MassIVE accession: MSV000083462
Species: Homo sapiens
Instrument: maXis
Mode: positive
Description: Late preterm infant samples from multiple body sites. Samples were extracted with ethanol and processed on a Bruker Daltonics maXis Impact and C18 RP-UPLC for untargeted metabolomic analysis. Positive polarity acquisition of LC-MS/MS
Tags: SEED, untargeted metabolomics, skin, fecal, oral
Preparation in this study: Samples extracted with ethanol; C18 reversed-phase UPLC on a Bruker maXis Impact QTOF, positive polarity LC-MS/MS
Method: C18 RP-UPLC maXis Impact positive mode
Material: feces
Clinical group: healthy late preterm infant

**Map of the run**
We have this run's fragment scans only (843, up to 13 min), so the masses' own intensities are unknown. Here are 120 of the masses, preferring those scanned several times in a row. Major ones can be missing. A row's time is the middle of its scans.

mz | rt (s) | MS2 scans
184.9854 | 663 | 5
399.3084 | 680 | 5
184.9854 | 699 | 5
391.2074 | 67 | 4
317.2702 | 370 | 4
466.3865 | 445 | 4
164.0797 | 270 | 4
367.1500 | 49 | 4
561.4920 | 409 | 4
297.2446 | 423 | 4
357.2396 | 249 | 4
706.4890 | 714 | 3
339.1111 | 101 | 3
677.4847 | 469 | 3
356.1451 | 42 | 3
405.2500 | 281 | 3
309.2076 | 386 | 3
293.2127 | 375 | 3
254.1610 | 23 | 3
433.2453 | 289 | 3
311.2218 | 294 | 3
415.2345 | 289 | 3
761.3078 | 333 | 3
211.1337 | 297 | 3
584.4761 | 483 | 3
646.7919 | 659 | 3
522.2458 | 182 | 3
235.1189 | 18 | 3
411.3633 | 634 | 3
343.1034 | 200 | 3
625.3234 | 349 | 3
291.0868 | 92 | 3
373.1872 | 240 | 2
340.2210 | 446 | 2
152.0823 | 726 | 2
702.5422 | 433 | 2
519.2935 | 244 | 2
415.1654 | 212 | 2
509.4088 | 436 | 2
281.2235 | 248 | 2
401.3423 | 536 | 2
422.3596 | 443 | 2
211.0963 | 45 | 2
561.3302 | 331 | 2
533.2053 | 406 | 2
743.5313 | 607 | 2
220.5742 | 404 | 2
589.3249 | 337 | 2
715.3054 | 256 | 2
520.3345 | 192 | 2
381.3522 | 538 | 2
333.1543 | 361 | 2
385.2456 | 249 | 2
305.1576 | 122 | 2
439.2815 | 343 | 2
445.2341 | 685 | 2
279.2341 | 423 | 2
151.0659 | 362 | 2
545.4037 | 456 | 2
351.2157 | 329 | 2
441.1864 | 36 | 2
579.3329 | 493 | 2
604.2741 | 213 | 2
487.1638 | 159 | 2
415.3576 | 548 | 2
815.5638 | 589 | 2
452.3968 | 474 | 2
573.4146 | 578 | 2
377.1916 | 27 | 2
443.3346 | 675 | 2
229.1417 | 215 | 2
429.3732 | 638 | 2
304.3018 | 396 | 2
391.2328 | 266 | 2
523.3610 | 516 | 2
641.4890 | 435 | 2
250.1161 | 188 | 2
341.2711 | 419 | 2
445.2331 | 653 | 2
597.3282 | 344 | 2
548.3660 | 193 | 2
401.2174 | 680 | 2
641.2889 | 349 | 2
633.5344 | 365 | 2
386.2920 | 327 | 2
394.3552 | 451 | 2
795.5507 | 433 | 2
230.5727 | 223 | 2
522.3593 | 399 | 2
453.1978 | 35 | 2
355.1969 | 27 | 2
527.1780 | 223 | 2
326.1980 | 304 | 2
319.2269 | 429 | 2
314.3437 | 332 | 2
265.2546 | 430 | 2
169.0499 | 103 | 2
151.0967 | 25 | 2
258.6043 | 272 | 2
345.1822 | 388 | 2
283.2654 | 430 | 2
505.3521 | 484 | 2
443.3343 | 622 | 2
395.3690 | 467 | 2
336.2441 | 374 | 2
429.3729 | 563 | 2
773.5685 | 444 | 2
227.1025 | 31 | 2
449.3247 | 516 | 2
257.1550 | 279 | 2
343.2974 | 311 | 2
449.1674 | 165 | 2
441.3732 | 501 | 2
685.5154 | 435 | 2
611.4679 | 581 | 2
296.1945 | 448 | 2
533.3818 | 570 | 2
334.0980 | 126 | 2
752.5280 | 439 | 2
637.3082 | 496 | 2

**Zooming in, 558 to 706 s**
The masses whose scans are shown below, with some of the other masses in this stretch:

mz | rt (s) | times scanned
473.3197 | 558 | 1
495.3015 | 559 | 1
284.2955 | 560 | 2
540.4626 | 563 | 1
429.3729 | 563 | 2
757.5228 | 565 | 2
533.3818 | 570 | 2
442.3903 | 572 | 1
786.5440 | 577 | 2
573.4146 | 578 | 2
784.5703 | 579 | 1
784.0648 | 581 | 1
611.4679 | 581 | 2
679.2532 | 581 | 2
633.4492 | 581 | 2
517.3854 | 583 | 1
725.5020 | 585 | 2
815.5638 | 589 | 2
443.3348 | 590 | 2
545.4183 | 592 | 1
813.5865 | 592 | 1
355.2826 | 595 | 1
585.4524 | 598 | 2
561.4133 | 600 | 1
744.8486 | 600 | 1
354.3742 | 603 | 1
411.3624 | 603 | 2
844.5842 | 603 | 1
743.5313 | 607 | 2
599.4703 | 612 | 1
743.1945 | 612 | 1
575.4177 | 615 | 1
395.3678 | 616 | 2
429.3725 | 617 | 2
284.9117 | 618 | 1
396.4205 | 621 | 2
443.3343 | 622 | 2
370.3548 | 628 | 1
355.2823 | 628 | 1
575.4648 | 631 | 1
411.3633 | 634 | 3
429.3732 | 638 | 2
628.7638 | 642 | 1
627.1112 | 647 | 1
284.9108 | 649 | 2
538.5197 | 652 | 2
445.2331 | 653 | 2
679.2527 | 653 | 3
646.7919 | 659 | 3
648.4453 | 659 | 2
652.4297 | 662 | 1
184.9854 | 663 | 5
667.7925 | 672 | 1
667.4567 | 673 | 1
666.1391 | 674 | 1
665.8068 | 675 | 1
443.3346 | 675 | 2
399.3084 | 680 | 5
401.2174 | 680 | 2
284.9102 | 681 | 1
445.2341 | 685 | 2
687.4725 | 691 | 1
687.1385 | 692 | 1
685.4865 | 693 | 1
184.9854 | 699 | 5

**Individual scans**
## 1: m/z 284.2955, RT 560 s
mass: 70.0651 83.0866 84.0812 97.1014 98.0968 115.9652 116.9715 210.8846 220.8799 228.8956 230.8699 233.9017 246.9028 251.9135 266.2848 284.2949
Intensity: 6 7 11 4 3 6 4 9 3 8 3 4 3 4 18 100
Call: Ion C18H38NO+, likely [M+H]+ of C18H37NO; structure open. Estimated probability 0.93.
Peak formulas, by exact mass:
  m/z 70.0651 C4H8N+
  m/z 83.0866 C6H11+
  m/z 84.0812 C5H10N+
  m/z 97.1014 C7H13+
  m/z 98.0968 C6H12N+
  m/z 266.2848 C18H36N+
  m/z 284.2949 C18H38NO+ precursor

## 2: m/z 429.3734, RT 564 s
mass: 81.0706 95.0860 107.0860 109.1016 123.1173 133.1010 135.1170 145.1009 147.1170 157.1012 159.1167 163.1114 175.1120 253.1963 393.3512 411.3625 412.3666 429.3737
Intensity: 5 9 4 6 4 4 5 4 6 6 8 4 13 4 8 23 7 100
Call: Tentatively CCC(CCC(C)C1CCC2C3C(=O)C=C4CC(O)CCC4(C)C3CCC12C)C(C)C or a related isomer (C29H48O2, [M+H]+). Estimated probability 0.51. Class: Steroids and steroid derivatives.
Peak formulas, by exact mass:
  m/z 81.0706 C6H9+
  m/z 95.0860 C7H11+
  m/z 107.0860 C8H11+
  m/z 109.1016 C8H13+
  m/z 123.1173 C9H15+
  m/z 133.1010 C10H13+
  m/z 135.1170 C10H15+
  m/z 145.1009 C11H13+
  m/z 147.1170 C11H15+
  m/z 157.1012 C12H13+
  m/z 159.1167 C12H15+
  m/z 163.1114 C11H15O+
  m/z 175.1120 C12H15O+
  m/z 393.3512 C29H45+
  m/z 411.3625 C29H47O+
  m/z 429.3737 C29H49O2+ precursor
Chance of each structure for C29H48O2 [M+H]+:
  CCC(CCC(C)C1CCC2C3C(=O)C=C4CC(O)CCC4(C)C3CCC12C)C(C)C, p=0.24
  6alpha-hydroxystigmast-4-en-3-one, CCC(CCC(C)C1CCC2C3CC(O)C4=CC(=O)CCC4(C)C3CCC12C)C(C)C, p=0.10
  CCC(CCC(C)C1CCC2C3C(C=O)=C4CC(O)CCC4(C)C3CCC12C)C(C)C, p=0.05
  not listed, p=0.61

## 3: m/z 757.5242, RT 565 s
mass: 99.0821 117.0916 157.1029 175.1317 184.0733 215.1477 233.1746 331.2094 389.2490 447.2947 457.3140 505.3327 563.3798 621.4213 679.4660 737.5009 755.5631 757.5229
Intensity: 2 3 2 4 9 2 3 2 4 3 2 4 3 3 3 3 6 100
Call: Ion formula probably C42H75N2NaO6P+. This ion alone may not settle the call.

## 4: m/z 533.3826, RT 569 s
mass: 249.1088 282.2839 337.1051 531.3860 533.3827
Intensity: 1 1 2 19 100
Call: Ion formula probably C30H54NaO6+. This ion alone may not settle the call.

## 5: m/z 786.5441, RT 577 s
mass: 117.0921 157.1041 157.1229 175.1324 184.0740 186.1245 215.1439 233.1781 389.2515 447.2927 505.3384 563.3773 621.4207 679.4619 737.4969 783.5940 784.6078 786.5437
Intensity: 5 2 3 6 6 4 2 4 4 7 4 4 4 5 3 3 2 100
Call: Ion formula probably C44H78NNaO7P+. This ion alone may not settle the call. Estimated probability 0.80.
Peak formulas, by exact mass:
  m/z 117.0921 C6H13O2+
  m/z 157.1229 C9H17O2+
  m/z 175.1324 C9H19O3+
  m/z 186.1245 C11H17NNa+
  m/z 215.1439 C15H19O+
  m/z 786.5437 C44H78NNaO7P+ precursor

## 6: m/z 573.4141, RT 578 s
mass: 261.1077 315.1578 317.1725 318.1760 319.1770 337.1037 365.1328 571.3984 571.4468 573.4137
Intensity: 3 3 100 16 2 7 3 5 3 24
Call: Ion C33H58NaO6+, likely [M+Na]+ of C33H58O6; structure open. Estimated probability 0.89.
Peak formulas, by exact mass:
  m/z 317.1725 C17H26NaO4+
  m/z 573.4137 C33H58NaO6+ precursor

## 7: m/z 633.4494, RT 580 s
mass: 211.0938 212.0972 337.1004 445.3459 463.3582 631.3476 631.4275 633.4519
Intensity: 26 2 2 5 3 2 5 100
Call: Ion C39H62NaO5+, likely [M+Na]+ of C39H62O5; structure open. Estimated probability 0.81. Class: Prenol lipids. This ion alone may not settle the call.
Peak formulas, by exact mass:
  m/z 211.0938 C9H16NaO4+
  m/z 633.4519 C39H62NaO5+ precursor

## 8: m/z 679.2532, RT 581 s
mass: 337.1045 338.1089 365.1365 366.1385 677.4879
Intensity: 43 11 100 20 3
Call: Formula candidates: C40H39O10+ 0.15. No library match.

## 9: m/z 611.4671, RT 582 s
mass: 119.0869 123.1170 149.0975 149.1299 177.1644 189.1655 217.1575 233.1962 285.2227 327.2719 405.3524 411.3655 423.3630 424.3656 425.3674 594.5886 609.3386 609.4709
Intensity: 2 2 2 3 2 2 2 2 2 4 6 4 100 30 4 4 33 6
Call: Appears at about the same time as scan 7, and together they fit one molecule, C39H62O5, as [M+Na]+ there and [M+H]+ here. The ion is then C39H63O5+.
Peak formulas, by exact mass:
  m/z 405.3524 C30H45+
  m/z 411.3655 C29H47O+
  m/z 423.3630 C30H47O+

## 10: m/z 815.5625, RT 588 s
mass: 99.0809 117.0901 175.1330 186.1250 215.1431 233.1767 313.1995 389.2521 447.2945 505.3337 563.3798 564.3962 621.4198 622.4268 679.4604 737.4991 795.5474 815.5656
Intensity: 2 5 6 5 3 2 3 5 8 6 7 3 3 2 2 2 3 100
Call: Ion formula probably C46H81NaO8P+. This ion alone may not settle the call. Estimated probability 0.67.
Peak formulas, by exact mass:
  m/z 99.0809 C6H11O+
  m/z 117.0901 C6H13O2+
  m/z 175.1330 C9H19O3+
  m/z 233.1767 C12H25O4+
  m/z 563.3798 C31H57NaO5P+
  m/z 815.5656 C46H81NaO8P+ precursor

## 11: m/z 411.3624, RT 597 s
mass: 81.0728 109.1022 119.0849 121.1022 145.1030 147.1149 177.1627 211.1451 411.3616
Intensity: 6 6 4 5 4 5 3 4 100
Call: Ion formula probably C29H47O+. This scan alone may not settle the call. Estimated probability 0.86.
Peak formulas, by exact mass:
  m/z 109.1022 C8H13+
  m/z 119.0849 C9H11+
  m/z 121.1022 C9H13+
  m/z 145.1030 C11H13+
  m/z 177.1627 C13H21+
  m/z 411.3616 C29H47O+ precursor

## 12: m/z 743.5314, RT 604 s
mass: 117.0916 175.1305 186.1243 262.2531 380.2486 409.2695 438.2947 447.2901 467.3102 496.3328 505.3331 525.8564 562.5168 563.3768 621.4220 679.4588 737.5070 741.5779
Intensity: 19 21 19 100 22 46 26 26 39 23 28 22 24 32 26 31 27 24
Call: No confident formula. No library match.

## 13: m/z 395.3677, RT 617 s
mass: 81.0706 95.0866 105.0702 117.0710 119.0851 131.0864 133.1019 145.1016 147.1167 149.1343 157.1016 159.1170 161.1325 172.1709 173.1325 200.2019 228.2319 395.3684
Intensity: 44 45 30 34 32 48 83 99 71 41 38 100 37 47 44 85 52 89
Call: Ion formula probably C29H47+. This scan alone may not settle the call. Estimated probability 0.75.
Peak formulas, by exact mass:
  m/z 81.0706 C6H9+
  m/z 95.0866 C7H11+
  m/z 105.0702 C8H9+
  m/z 117.0710 C9H9+
  m/z 119.0851 C9H11+
  m/z 131.0864 C10H11+
  m/z 133.1019 C10H13+
  m/z 145.1016 C11H13+
  m/z 147.1167 C11H15+
  m/z 149.1343 C11H17+
  m/z 157.1016 C12H13+
  m/z 159.1170 C12H15+
  m/z 161.1325 C12H17+
  m/z 173.1325 C13H17+
  m/z 395.3684 C29H47+ precursor

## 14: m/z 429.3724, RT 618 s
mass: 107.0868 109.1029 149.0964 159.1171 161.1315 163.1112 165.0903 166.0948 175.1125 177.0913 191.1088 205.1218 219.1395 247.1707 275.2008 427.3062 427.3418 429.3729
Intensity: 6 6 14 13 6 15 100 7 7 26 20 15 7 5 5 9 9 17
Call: The ion is C29H49O2+. Estimated probability 0.98. Class: Prenol lipids.
Peak formulas, by exact mass:
  m/z 107.0868 C8H11+
  m/z 109.1029 C8H13+
  m/z 149.0964 C10H13O+
  m/z 159.1171 C12H15+
  m/z 161.1315 C12H17+
  m/z 163.1112 C11H15O+
  m/z 165.0903 C10H13O2+
  m/z 175.1125 C12H15O+
  m/z 177.0913 C11H13O2+
  m/z 191.1088 C12H15O2+
  m/z 205.1218 C13H17O2+
  m/z 219.1395 C14H19O2+
  m/z 247.1707 C16H23O2+
  m/z 275.2008 C18H27O2+
  m/z 429.3729 C29H49O2+ precursor
Chance of each structure for C29H48O2 [M+H]+:
  Cc1c(C)c2c(c(C)c1O)CCC(C)(C=CCC(C)CCCC(C)CCCC(C)C)O2, p=0.26
  not listed, p=0.74

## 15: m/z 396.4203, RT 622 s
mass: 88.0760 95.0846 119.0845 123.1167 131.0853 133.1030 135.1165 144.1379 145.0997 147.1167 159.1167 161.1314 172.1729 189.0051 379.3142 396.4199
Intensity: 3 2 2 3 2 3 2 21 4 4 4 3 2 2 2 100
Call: Tentatively N-octadecyloctanamide, CCCCCCCCCCCCCCCCCCNC(=O)CCCCCCC or a related isomer (C26H53NO, [M+H]+). Estimated probability 0.56. Class: Fatty Acyls. This scan alone may not settle the call.
Peak formulas, by exact mass:
  m/z 88.0760 C4H10NO+
  m/z 95.0846 C7H11+
  m/z 123.1167 C9H15+
  m/z 135.1165 C10H15+
  m/z 144.1379 C8H18NO+
  m/z 396.4199 C26H54NO+ precursor

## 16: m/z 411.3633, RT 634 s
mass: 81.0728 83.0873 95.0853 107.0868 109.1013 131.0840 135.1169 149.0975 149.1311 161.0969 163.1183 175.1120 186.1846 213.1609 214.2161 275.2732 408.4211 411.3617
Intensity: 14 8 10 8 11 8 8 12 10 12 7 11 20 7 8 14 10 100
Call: Ion C29H47O+, likely [M+H]+ of C29H46O; structure open. Estimated probability 0.72. Class: Steroids and steroid derivatives.
Peak formulas, by exact mass:
  m/z 83.0873 C6H11+
  m/z 95.0853 C7H11+
  m/z 107.0868 C8H11+
  m/z 109.1013 C8H13+
  m/z 135.1169 C10H15+
  m/z 149.0975 C10H13O+
  m/z 161.0969 C11H13O+
  m/z 175.1120 C12H15O+
  m/z 275.2732 C20H35+
  m/z 411.3617 C29H47O+ precursor
Chance of each structure for C29H46O [M+H]+:
  Stigmasta-3,5-dien-7-one, CCC(CCC(C)C1CCC2C3C(=O)C=C4C=CCCC4(C)C3CCC12C)C(C)C, p=0.10
  CC=C(CCC(C)C1CCC2C3CC=C4CC(=O)CCC4(C)C3CCC12C)C(C)C, p=0.10
  4alpha-methyl-5alpha-ergosta-8,14,24(28)-trien-3beta-ol, C=C(CCC(C)C1CC=C2C3=C(CCC21C)C1(C)CCC(O)C(C)C1CC3)C(C)C, p=0.07
  CCC(CCC(C)C1CCC2C3CC=C4CC(=O)CCC4(C)C3CCC12C)=C(C)C, p=0.06
  not listed, p=0.67

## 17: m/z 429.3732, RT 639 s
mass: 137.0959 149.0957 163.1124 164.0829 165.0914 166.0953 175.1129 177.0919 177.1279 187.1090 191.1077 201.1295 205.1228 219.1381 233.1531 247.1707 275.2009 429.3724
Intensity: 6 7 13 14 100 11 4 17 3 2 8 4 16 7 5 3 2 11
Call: Ion C29H49O2+, likely [M+H]+ of C29H48O2; structure open. Estimated probability 0.74. Class: Prenol lipids.
Peak formulas, by exact mass:
  m/z 137.0959 C9H13O+
  m/z 149.0957 C10H13O+
  m/z 163.1124 C11H15O+
  m/z 165.0914 C10H13O2+
  m/z 177.0919 C11H13O2+
  m/z 191.1077 C12H15O2+
  m/z 205.1228 C13H17O2+
  m/z 219.1381 C14H19O2+
  m/z 233.1531 C15H21O2+
  m/z 429.3724 C29H49O2+ precursor

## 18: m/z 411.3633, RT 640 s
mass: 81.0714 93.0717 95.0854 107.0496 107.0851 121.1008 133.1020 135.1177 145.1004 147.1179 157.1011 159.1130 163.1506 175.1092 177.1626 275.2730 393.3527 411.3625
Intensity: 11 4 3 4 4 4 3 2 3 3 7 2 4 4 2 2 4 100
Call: The ion is C29H47O+. Estimated probability 0.98. Class: Steroids and steroid derivatives.
Peak formulas, by exact mass:
  m/z 81.0714 C6H9+
  m/z 93.0717 C7H9+
  m/z 95.0854 C7H11+
  m/z 107.0496 C7H7O+
  m/z 107.0851 C8H11+
  m/z 121.1008 C9H13+
  m/z 133.1020 C10H13+
  m/z 135.1177 C10H15+
  m/z 145.1004 C11H13+
  m/z 147.1179 C11H15+
  m/z 157.1011 C12H13+
  m/z 177.1626 C13H21+
  m/z 275.2730 C20H35+
  m/z 393.3527 C29H45+
  m/z 411.3625 C29H47O+ precursor
Chance of each structure for C29H46O [M+H]+:
  CCC(CCC(C)C1CCC2C3CC=C4CC(=O)C=CC4(C)C3CCC12C)C(C)C, p=0.12
  Stigmasta-3,5-dien-7-one, CCC(CCC(C)C1CCC2C3C(=O)C=C4C=CCCC4(C)C3CCC12C)C(C)C, p=0.12
  2,4-Methylene cholesterol, C=C1CC2(C)C(=CCC3C2CCC2(C)C(C(C)CCCC(C)C)CCC32)C(=C)C1O, p=0.04
  CCC(CCC(C)C1CCC2C3CC(=O)C4=CC=CCC4(C)C3CCC12C)C(C)C, p=0.03
  not listed, p=0.69

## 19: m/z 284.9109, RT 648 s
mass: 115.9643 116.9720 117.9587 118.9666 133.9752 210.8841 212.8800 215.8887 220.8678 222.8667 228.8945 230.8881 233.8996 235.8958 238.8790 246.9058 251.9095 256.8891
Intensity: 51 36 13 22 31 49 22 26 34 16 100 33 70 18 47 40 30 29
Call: Reads as inorganic or metal-containing ion. Estimated probability 0.80.

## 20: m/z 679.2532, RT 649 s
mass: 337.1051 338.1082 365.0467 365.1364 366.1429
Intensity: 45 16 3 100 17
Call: Formula candidates: C40H39O10+ 0.17. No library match.

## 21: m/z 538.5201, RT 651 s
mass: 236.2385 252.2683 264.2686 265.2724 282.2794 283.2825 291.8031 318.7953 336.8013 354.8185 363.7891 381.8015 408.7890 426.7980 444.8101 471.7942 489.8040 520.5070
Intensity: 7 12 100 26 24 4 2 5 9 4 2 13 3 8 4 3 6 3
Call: [M+H]+ of Cer 18:1;O2/16:0, C34H67NO3 (rule-based lipid annotation). Double-bond positions are not determined.
Peak formulas, by exact mass:
  m/z 236.2385 C16H30N+
  m/z 252.2683 C17H34N+
  m/z 264.2686 C18H34N+
  m/z 282.2794 C18H36NO+

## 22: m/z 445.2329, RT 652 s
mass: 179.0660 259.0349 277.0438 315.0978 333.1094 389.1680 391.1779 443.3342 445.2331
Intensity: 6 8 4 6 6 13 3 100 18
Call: Ion formula probably C20H39NaO7P+. Much of the strong signal is not assigned to this ion.

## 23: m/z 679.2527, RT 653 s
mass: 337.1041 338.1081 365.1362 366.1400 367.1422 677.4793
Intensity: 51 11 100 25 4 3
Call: Formula candidates: C40H39O10+ 0.12. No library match.

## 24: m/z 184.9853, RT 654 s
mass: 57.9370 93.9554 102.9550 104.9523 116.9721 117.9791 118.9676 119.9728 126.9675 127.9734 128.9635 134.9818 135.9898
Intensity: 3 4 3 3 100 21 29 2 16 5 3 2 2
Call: Reads as inorganic or metal-containing ion. Estimated probability 0.80.

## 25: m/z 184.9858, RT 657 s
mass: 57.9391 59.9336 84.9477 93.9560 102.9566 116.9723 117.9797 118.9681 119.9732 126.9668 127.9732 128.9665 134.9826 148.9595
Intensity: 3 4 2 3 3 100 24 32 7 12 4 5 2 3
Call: Reads as inorganic or metal-containing ion. Estimated probability 0.80.

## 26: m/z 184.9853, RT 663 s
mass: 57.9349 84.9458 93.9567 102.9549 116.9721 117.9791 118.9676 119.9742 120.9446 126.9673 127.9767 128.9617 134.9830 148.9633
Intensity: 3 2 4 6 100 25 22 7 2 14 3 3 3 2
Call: Reads as inorganic or metal-containing ion. Estimated probability 0.80.

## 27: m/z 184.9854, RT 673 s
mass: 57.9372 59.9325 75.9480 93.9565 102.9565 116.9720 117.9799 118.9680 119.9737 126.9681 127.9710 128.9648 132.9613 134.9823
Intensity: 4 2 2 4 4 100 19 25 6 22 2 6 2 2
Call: Reads as inorganic or metal-containing ion. Estimated probability 0.80.

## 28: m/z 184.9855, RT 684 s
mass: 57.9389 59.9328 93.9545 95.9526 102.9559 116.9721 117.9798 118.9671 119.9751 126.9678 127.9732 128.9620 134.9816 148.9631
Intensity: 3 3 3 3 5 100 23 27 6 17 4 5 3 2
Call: Reads as inorganic or metal-containing ion. Estimated probability 0.80.

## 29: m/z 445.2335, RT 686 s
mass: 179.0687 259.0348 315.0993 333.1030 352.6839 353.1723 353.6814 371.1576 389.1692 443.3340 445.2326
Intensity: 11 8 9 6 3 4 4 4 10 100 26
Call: Ion formula probably C20H39NaO7P+. Much of the strong signal is not assigned to this ion.

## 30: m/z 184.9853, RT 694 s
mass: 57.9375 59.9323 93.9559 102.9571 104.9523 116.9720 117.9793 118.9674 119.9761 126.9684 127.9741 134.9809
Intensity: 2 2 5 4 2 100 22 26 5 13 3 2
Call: Reads as inorganic or metal-containing ion. Estimated probability 0.80.

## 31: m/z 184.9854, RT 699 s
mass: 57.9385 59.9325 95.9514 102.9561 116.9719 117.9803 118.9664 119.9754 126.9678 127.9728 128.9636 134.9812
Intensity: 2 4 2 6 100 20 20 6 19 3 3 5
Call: Reads as inorganic or metal-containing ion. Estimated probability 0.80.

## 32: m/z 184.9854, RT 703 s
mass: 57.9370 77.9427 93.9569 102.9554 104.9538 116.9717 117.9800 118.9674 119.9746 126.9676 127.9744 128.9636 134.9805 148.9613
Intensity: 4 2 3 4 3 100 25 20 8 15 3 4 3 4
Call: Reads as inorganic or metal-containing ion. Estimated probability 0.80.

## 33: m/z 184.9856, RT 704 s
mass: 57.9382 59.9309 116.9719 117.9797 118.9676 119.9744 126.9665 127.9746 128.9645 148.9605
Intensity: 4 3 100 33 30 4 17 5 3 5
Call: Reads as inorganic or metal-containing ion. Estimated probability 0.80.

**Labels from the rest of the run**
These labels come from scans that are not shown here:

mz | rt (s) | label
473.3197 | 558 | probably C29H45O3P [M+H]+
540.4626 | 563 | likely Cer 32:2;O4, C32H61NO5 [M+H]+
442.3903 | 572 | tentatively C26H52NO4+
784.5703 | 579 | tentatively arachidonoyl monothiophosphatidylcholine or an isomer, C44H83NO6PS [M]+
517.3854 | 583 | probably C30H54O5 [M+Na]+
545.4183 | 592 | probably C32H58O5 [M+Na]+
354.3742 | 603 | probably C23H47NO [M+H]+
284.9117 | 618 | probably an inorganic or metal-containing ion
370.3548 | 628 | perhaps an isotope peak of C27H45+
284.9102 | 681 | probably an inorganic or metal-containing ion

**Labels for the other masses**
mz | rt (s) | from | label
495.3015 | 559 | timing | probably [M+Na]+ of the molecule that gives 473.3197 (C29H45O3P)
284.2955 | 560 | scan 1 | probably C18H37NO [M+H]+
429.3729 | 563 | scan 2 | tentatively CCC(CCC(C)C1CCC2C3C(=O)C=C4CC(O)CCC4(C)C3CCC12C)C(C)C or an isomer, C29H48O2 [M+H]+
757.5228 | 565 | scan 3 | tentatively C42H75N2NaO6P+
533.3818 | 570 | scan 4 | tentatively C30H54NaO6+
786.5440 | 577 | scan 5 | tentatively C44H78NNaO7P+
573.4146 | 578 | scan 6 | probably C33H58O6 [M+Na]+
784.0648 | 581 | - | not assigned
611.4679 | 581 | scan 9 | probably C39H62O5 [M+H]+
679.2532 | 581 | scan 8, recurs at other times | not assigned (perhaps background, or a peak's tail)
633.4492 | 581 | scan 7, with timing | probably [M+Na]+ of the molecule that gives 611.4679 (C39H62O5)
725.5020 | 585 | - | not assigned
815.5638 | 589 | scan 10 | tentatively C46H81NaO8P+
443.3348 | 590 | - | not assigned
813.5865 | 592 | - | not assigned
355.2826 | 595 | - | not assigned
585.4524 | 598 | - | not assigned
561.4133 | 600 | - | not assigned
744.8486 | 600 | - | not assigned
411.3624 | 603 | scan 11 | tentatively C29H47O+
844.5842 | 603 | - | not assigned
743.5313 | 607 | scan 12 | not assigned
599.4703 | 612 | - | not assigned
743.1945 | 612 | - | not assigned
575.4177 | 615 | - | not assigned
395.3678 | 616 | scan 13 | tentatively C29H47+
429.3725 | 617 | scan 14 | C29H49O2+
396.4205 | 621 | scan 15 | tentatively N-octadecyloctanamide or an isomer, C26H53NO [M+H]+
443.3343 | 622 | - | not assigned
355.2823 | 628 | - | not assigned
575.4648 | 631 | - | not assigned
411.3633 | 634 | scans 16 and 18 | probably C29H46O [M+H]+
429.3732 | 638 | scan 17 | probably C29H48O2 [M+H]+
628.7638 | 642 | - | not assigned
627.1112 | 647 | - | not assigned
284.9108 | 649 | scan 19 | probably an inorganic or metal-containing ion
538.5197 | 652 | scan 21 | Cer 18:1;O2/16:0, C34H67NO3 [M+H]+
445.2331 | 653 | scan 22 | tentatively C20H39NaO7P+ (the spectrum may be mixed)
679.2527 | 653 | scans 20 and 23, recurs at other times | not assigned (perhaps background, or a peak's tail)
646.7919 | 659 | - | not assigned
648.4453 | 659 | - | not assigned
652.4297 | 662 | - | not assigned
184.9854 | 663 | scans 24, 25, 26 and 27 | probably an inorganic or metal-containing ion
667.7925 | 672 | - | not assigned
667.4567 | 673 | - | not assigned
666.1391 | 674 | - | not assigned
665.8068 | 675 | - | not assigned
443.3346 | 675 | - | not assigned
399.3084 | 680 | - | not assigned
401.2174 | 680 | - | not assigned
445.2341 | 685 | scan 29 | tentatively C20H39NaO7P+ (the spectrum may be mixed)
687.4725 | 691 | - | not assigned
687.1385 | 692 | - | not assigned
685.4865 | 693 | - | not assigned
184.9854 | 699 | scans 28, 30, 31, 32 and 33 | probably an inorganic or metal-containing ion

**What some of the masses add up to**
- At 558 s, 2 masses probably come from one molecule, C29H45O3P: 473.3197 [M+H]+ and 495.3015 [M+Na]+.
- At 581 s, 2 masses probably come from one molecule, C39H62O5: 611.4679 [M+H]+ and 633.4492 [M+Na]+.